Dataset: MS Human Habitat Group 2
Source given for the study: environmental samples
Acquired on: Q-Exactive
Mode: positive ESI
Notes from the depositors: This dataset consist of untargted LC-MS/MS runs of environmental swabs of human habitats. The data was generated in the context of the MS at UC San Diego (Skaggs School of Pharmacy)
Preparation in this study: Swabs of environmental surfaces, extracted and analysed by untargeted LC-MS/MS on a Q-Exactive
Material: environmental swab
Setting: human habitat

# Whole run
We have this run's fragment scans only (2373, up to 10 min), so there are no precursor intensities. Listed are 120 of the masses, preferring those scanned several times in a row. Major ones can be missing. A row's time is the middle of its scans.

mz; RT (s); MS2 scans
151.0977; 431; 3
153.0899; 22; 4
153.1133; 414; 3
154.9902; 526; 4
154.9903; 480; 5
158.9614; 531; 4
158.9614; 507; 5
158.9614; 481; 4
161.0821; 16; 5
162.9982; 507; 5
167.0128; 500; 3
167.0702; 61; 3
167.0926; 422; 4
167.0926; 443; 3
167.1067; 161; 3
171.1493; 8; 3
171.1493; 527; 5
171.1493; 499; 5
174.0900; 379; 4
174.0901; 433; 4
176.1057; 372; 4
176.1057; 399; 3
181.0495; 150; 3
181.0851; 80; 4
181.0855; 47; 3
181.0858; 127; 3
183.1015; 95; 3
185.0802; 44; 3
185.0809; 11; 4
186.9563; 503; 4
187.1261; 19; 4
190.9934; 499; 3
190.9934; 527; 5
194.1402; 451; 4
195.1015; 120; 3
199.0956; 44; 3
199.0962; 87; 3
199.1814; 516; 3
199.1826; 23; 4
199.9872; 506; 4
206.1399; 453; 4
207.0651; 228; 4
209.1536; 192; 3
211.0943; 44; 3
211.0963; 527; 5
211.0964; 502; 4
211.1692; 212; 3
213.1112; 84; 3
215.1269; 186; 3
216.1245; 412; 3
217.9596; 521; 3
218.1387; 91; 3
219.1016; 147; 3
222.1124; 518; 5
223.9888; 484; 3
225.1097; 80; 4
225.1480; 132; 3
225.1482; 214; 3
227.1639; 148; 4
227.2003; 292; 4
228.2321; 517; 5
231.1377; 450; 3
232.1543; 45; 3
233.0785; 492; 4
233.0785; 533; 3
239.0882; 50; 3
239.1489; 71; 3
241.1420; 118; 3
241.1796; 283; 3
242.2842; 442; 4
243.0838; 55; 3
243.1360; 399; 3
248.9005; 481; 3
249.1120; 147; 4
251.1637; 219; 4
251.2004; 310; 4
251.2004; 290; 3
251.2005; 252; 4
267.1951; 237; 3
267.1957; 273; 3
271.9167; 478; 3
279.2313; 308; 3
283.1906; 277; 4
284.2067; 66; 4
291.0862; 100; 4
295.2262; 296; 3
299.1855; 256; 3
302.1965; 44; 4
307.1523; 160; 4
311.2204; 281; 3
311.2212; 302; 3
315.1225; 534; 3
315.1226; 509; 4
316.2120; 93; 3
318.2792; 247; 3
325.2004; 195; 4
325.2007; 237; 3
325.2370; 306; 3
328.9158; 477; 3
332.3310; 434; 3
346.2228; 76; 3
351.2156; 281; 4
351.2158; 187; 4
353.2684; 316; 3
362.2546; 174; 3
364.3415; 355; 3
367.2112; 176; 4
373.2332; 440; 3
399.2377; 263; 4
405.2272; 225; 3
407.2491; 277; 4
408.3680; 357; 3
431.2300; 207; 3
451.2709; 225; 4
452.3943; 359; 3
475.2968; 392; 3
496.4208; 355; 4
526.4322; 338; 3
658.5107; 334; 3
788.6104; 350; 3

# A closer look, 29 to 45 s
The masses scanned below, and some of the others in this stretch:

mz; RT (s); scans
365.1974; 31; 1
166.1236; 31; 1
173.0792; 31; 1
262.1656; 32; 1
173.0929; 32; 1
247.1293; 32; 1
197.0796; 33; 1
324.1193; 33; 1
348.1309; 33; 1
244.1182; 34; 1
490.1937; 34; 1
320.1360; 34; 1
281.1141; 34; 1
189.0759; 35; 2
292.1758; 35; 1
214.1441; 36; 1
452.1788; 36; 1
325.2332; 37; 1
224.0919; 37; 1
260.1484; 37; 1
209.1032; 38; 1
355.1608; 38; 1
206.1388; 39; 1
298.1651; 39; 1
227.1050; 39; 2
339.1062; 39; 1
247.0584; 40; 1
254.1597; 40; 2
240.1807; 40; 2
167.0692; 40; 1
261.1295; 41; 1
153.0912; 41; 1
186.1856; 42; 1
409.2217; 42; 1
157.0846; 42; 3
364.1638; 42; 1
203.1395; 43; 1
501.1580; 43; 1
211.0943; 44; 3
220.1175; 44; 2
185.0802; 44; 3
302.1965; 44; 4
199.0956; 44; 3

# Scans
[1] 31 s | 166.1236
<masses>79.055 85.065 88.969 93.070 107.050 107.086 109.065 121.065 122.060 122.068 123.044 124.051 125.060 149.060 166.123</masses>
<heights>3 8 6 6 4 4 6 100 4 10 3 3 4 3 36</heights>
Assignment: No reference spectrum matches. No confident formula. Precursor loses C2H7N to 121.065. Low-mass fragments fit 121.065 C8H9O+, 109.065 C7H9O+, 93.070 C7H9+, 85.065 C5H9O+.

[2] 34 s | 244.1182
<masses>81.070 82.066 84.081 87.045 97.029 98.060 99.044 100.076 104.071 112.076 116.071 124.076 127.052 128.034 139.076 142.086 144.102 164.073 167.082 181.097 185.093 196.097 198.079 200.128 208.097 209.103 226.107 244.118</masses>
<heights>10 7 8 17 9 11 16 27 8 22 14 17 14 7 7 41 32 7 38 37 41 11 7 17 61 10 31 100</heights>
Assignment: Ion formula probably C11H18NO5+. Another ion of the same compound would help confirm this. (p = 0.68).
Fragment ions:
81.070 = C6H9+
82.066 = C5H8N+
84.081 = C5H10N+
87.045 = C4H7O2+
97.029 = C5H5O2+
98.060 = C5H8NO+
99.044 = C5H7O2+
100.076 = C5H10NO+
104.071 = C4H10NO2+
112.076 = C6H10NO+
116.071 = C5H10NO2+
124.076 = C7H10NO+
128.034 = C5H6NO3+
139.076 = C8H11O2+
142.086 = C7H12NO2+
144.102 = C7H14NO2+
196.097 = C10H14NO3+ loss of CH4O2
200.128 = C10H18NO3+ loss of CO2
208.097 = C11H14NO3+ loss of 2 H2O
226.107 = C11H16NO4+ loss of H2O
244.118 = C11H18NO5+ precursor

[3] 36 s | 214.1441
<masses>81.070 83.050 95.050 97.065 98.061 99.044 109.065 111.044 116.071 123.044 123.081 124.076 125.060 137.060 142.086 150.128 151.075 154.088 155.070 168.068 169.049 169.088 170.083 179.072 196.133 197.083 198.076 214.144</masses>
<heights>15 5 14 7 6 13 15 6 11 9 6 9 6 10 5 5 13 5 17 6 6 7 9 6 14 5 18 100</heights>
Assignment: The ion is C11H20NO3+. (p = 0.99).
Fragment ions:
81.070 = C6H9+
83.050 = C5H7O+
95.050 = C6H7O+
97.065 = C6H9O+
99.044 = C5H7O2+
109.065 = C7H9O+
111.044 = C6H7O2+
125.060 = C7H9O2+ loss of C4H11NO
137.060 = C8H9O2+
150.128 = C10H16N+ loss of CH2O2 + H2O
151.075 = C9H11O2+
155.070 = C8H11O3+ loss of C3H9N
196.133 = C11H18NO2+ loss of H2O
214.144 = C11H20NO3+ precursor

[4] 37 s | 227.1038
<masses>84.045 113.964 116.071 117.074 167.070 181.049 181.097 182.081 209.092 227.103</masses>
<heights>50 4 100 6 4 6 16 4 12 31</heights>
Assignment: Ion formula probably C10H15N2O4+. A better scan would help confirm this. (p = 0.84).
Fragment ions:
84.045 = C4H6NO+
116.071 = C5H10NO2+
181.049 = C9H9O4+ loss of CH6N2
181.097 = C9H13N2O2+ loss of CH2O2
209.092 = C10H13N2O3+ loss of H2O
227.103 = C10H15N2O4+ precursor

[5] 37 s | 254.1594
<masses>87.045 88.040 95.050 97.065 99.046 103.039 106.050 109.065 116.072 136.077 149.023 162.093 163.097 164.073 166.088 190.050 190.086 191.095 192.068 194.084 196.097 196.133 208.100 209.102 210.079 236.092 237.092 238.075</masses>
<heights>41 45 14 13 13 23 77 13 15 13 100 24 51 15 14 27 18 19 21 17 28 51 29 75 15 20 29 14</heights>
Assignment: The ion is C10H24NO6+. A better scan would help confirm this.

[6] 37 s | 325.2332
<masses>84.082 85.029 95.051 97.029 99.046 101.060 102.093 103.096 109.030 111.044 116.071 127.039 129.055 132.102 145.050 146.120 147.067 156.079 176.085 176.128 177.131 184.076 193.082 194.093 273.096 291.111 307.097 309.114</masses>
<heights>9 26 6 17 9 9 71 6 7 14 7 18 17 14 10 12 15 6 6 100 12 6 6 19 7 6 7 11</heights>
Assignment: Ion formula probably C14H33N2O6+. Another ion of the same compound would help confirm this. (p = 0.54).
Fragment ions:
84.082 = C5H10N+
85.029 = C4H5O2+
97.029 = C5H5O2+
101.060 = C5H9O2+
111.044 = C6H7O2+
116.071 = C5H10NO2+
127.039 = C6H7O3+
129.055 = C6H9O3+
132.102 = C6H14NO2+
145.050 = C6H9O4+
147.067 = C9H9NO+•
176.128 = C8H18NO3+

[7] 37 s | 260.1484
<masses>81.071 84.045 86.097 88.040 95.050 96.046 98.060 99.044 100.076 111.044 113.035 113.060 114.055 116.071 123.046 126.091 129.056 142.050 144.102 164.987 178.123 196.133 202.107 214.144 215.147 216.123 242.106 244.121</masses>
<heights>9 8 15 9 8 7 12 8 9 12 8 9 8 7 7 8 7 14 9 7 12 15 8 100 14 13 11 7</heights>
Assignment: Ion formula probably C12H22NO5+. (p = 0.83). Likely class: Carboxylic acids and derivatives.
Fragment ions:
81.071 = C6H9+
84.045 = C4H6NO+
86.097 = C5H12N+
88.040 = C3H6NO2+
95.050 = C6H7O+
98.060 = C5H8NO+
99.044 = C5H7O2+
100.076 = C5H10NO+
111.044 = C6H7O2+
113.060 = C6H9O2+
114.055 = C5H8NO2+
116.071 = C5H10NO2+
126.091 = C7H12NO+
142.050 = C6H8NO3+
144.102 = C7H14NO2+
178.123 = C11H16NO+
196.133 = C11H18NO2+ loss of CH2O2 + H2O
202.107 = C9H16NO4+ loss of C3H6O
214.144 = C11H20NO3+ loss of CH2O2
216.123 = C10H18NO4+ loss of C2H4O

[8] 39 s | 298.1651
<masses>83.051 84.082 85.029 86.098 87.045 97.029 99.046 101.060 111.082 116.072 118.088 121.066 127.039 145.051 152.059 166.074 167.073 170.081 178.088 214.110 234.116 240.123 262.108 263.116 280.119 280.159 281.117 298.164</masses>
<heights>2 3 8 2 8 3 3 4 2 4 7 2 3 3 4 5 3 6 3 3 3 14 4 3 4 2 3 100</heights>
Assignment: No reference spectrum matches. Ranked ion formulas (unconfirmed): C15H24NO5+ 0.51. If C15H24NO5+: fragments: 240.123 C12H18NO4+, 170.081 C8H12NO3+, 127.039 C6H7O3+, 101.060 C5H9O2+, 97.029 C5H5O2+, 87.045 C4H7O2+, 85.029 C4H5O2+.

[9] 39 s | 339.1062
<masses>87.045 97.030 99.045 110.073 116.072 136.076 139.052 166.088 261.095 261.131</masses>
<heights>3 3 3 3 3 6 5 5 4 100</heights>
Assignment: Ion formula probably C14H20NaO8+. A better scan would help confirm this. Much of the strong signal is not assigned to this ion.

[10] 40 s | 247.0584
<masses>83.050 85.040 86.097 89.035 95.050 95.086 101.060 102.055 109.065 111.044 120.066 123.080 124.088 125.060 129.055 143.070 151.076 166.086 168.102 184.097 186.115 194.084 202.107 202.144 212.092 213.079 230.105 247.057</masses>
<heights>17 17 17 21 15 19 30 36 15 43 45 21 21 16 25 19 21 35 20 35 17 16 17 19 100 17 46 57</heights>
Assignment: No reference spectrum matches. No confident formula. Low-mass fragments fit 120.066 C4H10NO3+, 111.044 C6H7O2+, 109.065 C7H9O+, 102.055 C4H8NO2+, 101.060 C5H9O2+, 95.086 C7H11+, 95.050 C6H7O+, 86.097 C5H12N+, 85.040 C3H5N2O+.

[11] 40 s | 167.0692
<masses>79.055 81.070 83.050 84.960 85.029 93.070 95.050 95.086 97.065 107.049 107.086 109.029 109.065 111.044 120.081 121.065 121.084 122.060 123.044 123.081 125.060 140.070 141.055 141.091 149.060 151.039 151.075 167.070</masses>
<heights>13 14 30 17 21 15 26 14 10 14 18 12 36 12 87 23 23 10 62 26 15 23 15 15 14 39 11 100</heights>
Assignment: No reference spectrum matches. No confident formula. Precursor loses H2O to 149.060, C2H2O to 125.060, CH2O2 to 121.065, C2H4O2 to 107.049. Low-mass fragments fit 125.060 C7H9O2+, 123.044 C7H7O2+, 122.060 C7H8NO+, 121.065 C8H9O+, 111.044 C6H7O2+, 109.065 C7H9O+, 109.029 C6H5O2+, 107.086 C8H11+, 107.049 C7H7O+, 97.065 C6H9O+, 95.086 C7H11+, 95.050 C6H7O+, 93.070 C7H9+, 85.029 C4H5O2+, 83.050 C5H7O+, 81.070 C6H9+, 79.055 C6H7+.

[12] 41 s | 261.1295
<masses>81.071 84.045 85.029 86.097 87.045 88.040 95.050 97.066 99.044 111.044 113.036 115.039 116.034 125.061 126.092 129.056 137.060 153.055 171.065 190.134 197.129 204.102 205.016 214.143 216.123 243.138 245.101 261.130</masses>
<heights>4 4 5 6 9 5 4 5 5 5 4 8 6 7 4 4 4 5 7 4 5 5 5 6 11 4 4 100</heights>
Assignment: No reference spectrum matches. No confident formula. Low-mass fragments fit 95.050 C6H7O+.

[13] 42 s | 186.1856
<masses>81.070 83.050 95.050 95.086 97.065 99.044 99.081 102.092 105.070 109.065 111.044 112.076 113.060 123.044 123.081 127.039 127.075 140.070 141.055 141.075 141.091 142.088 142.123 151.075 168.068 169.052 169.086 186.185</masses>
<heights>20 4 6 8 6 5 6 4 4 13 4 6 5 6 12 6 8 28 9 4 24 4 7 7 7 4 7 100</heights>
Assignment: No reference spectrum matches. No confident formula. Low-mass fragments fit 102.092 C5H12NO+, 99.081 C6H11O+.

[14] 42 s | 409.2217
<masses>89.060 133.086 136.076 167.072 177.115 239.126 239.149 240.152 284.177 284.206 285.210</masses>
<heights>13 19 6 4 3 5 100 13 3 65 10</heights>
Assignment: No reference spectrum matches. No confident formula. Low-mass fragments fit 136.076 C8H10NO+, 89.060 C4H9O2+.

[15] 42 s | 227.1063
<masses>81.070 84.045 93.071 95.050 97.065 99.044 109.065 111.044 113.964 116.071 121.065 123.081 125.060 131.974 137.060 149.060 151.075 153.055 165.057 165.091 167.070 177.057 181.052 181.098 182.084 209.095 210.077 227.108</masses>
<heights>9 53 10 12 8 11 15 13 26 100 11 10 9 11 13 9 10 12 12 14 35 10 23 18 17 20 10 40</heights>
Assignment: Ion formula probably C15H15O2+. This spectrum alone may not be enough to confirm it. Much of the strong signal is not assigned to this ion.

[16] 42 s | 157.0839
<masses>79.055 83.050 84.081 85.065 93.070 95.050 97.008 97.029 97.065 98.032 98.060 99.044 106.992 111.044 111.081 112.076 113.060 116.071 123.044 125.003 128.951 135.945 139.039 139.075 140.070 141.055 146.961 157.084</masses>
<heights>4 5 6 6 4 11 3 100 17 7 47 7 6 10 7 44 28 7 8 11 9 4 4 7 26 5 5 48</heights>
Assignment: Ion formula probably C6H14NaO3+. This spectrum alone may not be enough to confirm it. Much of the strong signal is not assigned to this ion.

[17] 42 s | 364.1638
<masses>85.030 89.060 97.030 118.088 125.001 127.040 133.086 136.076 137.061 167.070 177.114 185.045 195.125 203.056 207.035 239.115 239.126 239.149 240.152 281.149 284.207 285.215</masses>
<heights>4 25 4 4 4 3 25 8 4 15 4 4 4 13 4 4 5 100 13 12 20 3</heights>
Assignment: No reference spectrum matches. No confident formula. Precursor loses SO3 to 284.207. Low-mass fragments fit 136.076 C8H10NO+, 89.060 C4H9O2+.

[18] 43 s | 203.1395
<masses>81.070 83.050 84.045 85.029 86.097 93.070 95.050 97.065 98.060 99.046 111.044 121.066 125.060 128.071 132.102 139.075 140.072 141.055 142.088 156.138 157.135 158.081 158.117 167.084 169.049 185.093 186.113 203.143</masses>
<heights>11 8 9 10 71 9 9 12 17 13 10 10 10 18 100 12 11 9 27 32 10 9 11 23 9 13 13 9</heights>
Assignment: Ion C9H19N2O3+, likely [M+H]+ of C9H18N2O3; structure open. (p = 0.79). Likely class: Carboxylic acids and derivatives.
Ranked candidates for C9H18N2O3 [M+H]+:
Ala-Leu, CC(C)CC(NC(=O)C(C)N)C(=O)O (0.22)
Ala-Ile, CCC(C)C(NC(=O)C(C)N)C(=O)O (0.08)
other (0.70)
Fragment ions:
81.070 = C6H9+
83.050 = C5H7O+
84.045 = C4H6NO+
85.029 = C4H5O2+
86.097 = C5H12N+
93.070 = C7H9+
95.050 = C6H7O+
97.065 = C6H9O+
98.060 = C5H8NO+
111.044 = C6H7O2+
125.060 = C7H9O2+
128.071 = C6H10NO2+ loss of C3H9NO
132.102 = C6H14NO2+ loss of C3H5NO
139.075 = C8H11O2+
158.081 = C7H12NO3+ loss of C2H7N
158.117 = C8H16NO2+ loss of CH3NO
186.113 = C9H16NO3+ loss of NH3

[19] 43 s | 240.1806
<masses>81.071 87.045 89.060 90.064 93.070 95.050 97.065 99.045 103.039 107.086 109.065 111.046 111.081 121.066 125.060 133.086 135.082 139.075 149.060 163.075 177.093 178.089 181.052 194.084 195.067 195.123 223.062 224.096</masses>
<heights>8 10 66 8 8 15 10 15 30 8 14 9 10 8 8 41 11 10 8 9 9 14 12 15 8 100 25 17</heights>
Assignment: [M+NH4]+ of C10H22O5, probably 3,6,9,12-Tetraoxatetradecan-1-ol, CCOCCOCCOCCOCCO. (p = 0.72). Likely class: Organooxygen compounds. A better scan would help confirm this.
Ranked candidates for C10H22O5 [M+NH4]+:
3,6,9,12-Tetraoxatetradecan-1-ol, CCOCCOCCOCCOCCO (0.72)
other (0.28)
Fragment ions:
87.045 = C4H7O2+
89.060 = C4H9O2+
93.070 = C7H9+
95.050 = C6H7O+
97.065 = C6H9O+
99.045 = C5H7O2+
103.039 = C4H7O3+
107.086 = C8H11+
109.065 = C7H9O+
111.081 = C7H11O+
125.060 = C7H9O2+
195.123 = C8H19O5+ loss of C2H7N

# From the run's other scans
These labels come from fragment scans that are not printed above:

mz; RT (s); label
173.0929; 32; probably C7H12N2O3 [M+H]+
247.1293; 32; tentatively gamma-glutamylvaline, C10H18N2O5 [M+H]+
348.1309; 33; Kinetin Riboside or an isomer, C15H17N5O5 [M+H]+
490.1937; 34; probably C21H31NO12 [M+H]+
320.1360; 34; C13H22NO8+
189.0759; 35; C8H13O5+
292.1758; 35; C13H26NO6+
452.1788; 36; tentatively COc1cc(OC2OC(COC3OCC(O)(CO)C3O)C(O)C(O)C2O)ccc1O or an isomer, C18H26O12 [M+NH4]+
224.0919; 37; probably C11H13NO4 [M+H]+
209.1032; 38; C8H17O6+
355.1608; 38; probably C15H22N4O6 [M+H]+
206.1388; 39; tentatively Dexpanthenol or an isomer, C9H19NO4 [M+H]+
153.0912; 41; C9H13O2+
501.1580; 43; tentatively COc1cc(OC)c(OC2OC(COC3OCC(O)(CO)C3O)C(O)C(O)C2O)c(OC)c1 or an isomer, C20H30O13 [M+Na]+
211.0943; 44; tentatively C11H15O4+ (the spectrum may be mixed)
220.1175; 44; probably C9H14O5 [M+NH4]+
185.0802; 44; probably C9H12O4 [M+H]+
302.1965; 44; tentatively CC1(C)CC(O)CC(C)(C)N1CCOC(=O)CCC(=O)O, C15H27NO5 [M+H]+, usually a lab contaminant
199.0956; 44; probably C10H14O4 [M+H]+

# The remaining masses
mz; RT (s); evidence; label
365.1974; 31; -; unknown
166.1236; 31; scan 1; unknown
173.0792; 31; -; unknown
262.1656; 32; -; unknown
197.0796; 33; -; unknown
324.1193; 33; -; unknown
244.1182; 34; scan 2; tentatively C11H18NO5+
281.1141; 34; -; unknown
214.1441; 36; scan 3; C11H20NO3+
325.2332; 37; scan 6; tentatively C14H33N2O6+
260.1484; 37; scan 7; tentatively C12H22NO5+
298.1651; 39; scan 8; unknown
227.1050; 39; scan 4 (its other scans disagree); tentatively C10H15N2O4+
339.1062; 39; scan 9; tentatively C14H20NaO8+ (the spectrum may be mixed)
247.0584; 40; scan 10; unknown
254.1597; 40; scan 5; probably C10H24NO6+
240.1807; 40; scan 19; likely 3,6,9,12-Tetraoxatetradecan-1-ol, C10H22O5 [M+NH4]+, usually a lab contaminant
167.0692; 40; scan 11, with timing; probably [M+H-H2O]+ of the molecule that gives 185.0802 (C9H12O4)
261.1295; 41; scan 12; unknown
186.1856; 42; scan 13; unknown
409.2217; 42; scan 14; unknown
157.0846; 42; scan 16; tentatively C6H14NaO3+ (the spectrum may be mixed)
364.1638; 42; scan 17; unknown
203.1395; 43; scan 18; probably C9H18N2O3 [M+H]+

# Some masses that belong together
- At 44 s, 2 masses probably come from one molecule, C9H12O4: 185.0802 [M+H]+ and 167.0692 [M+H-H2O]+.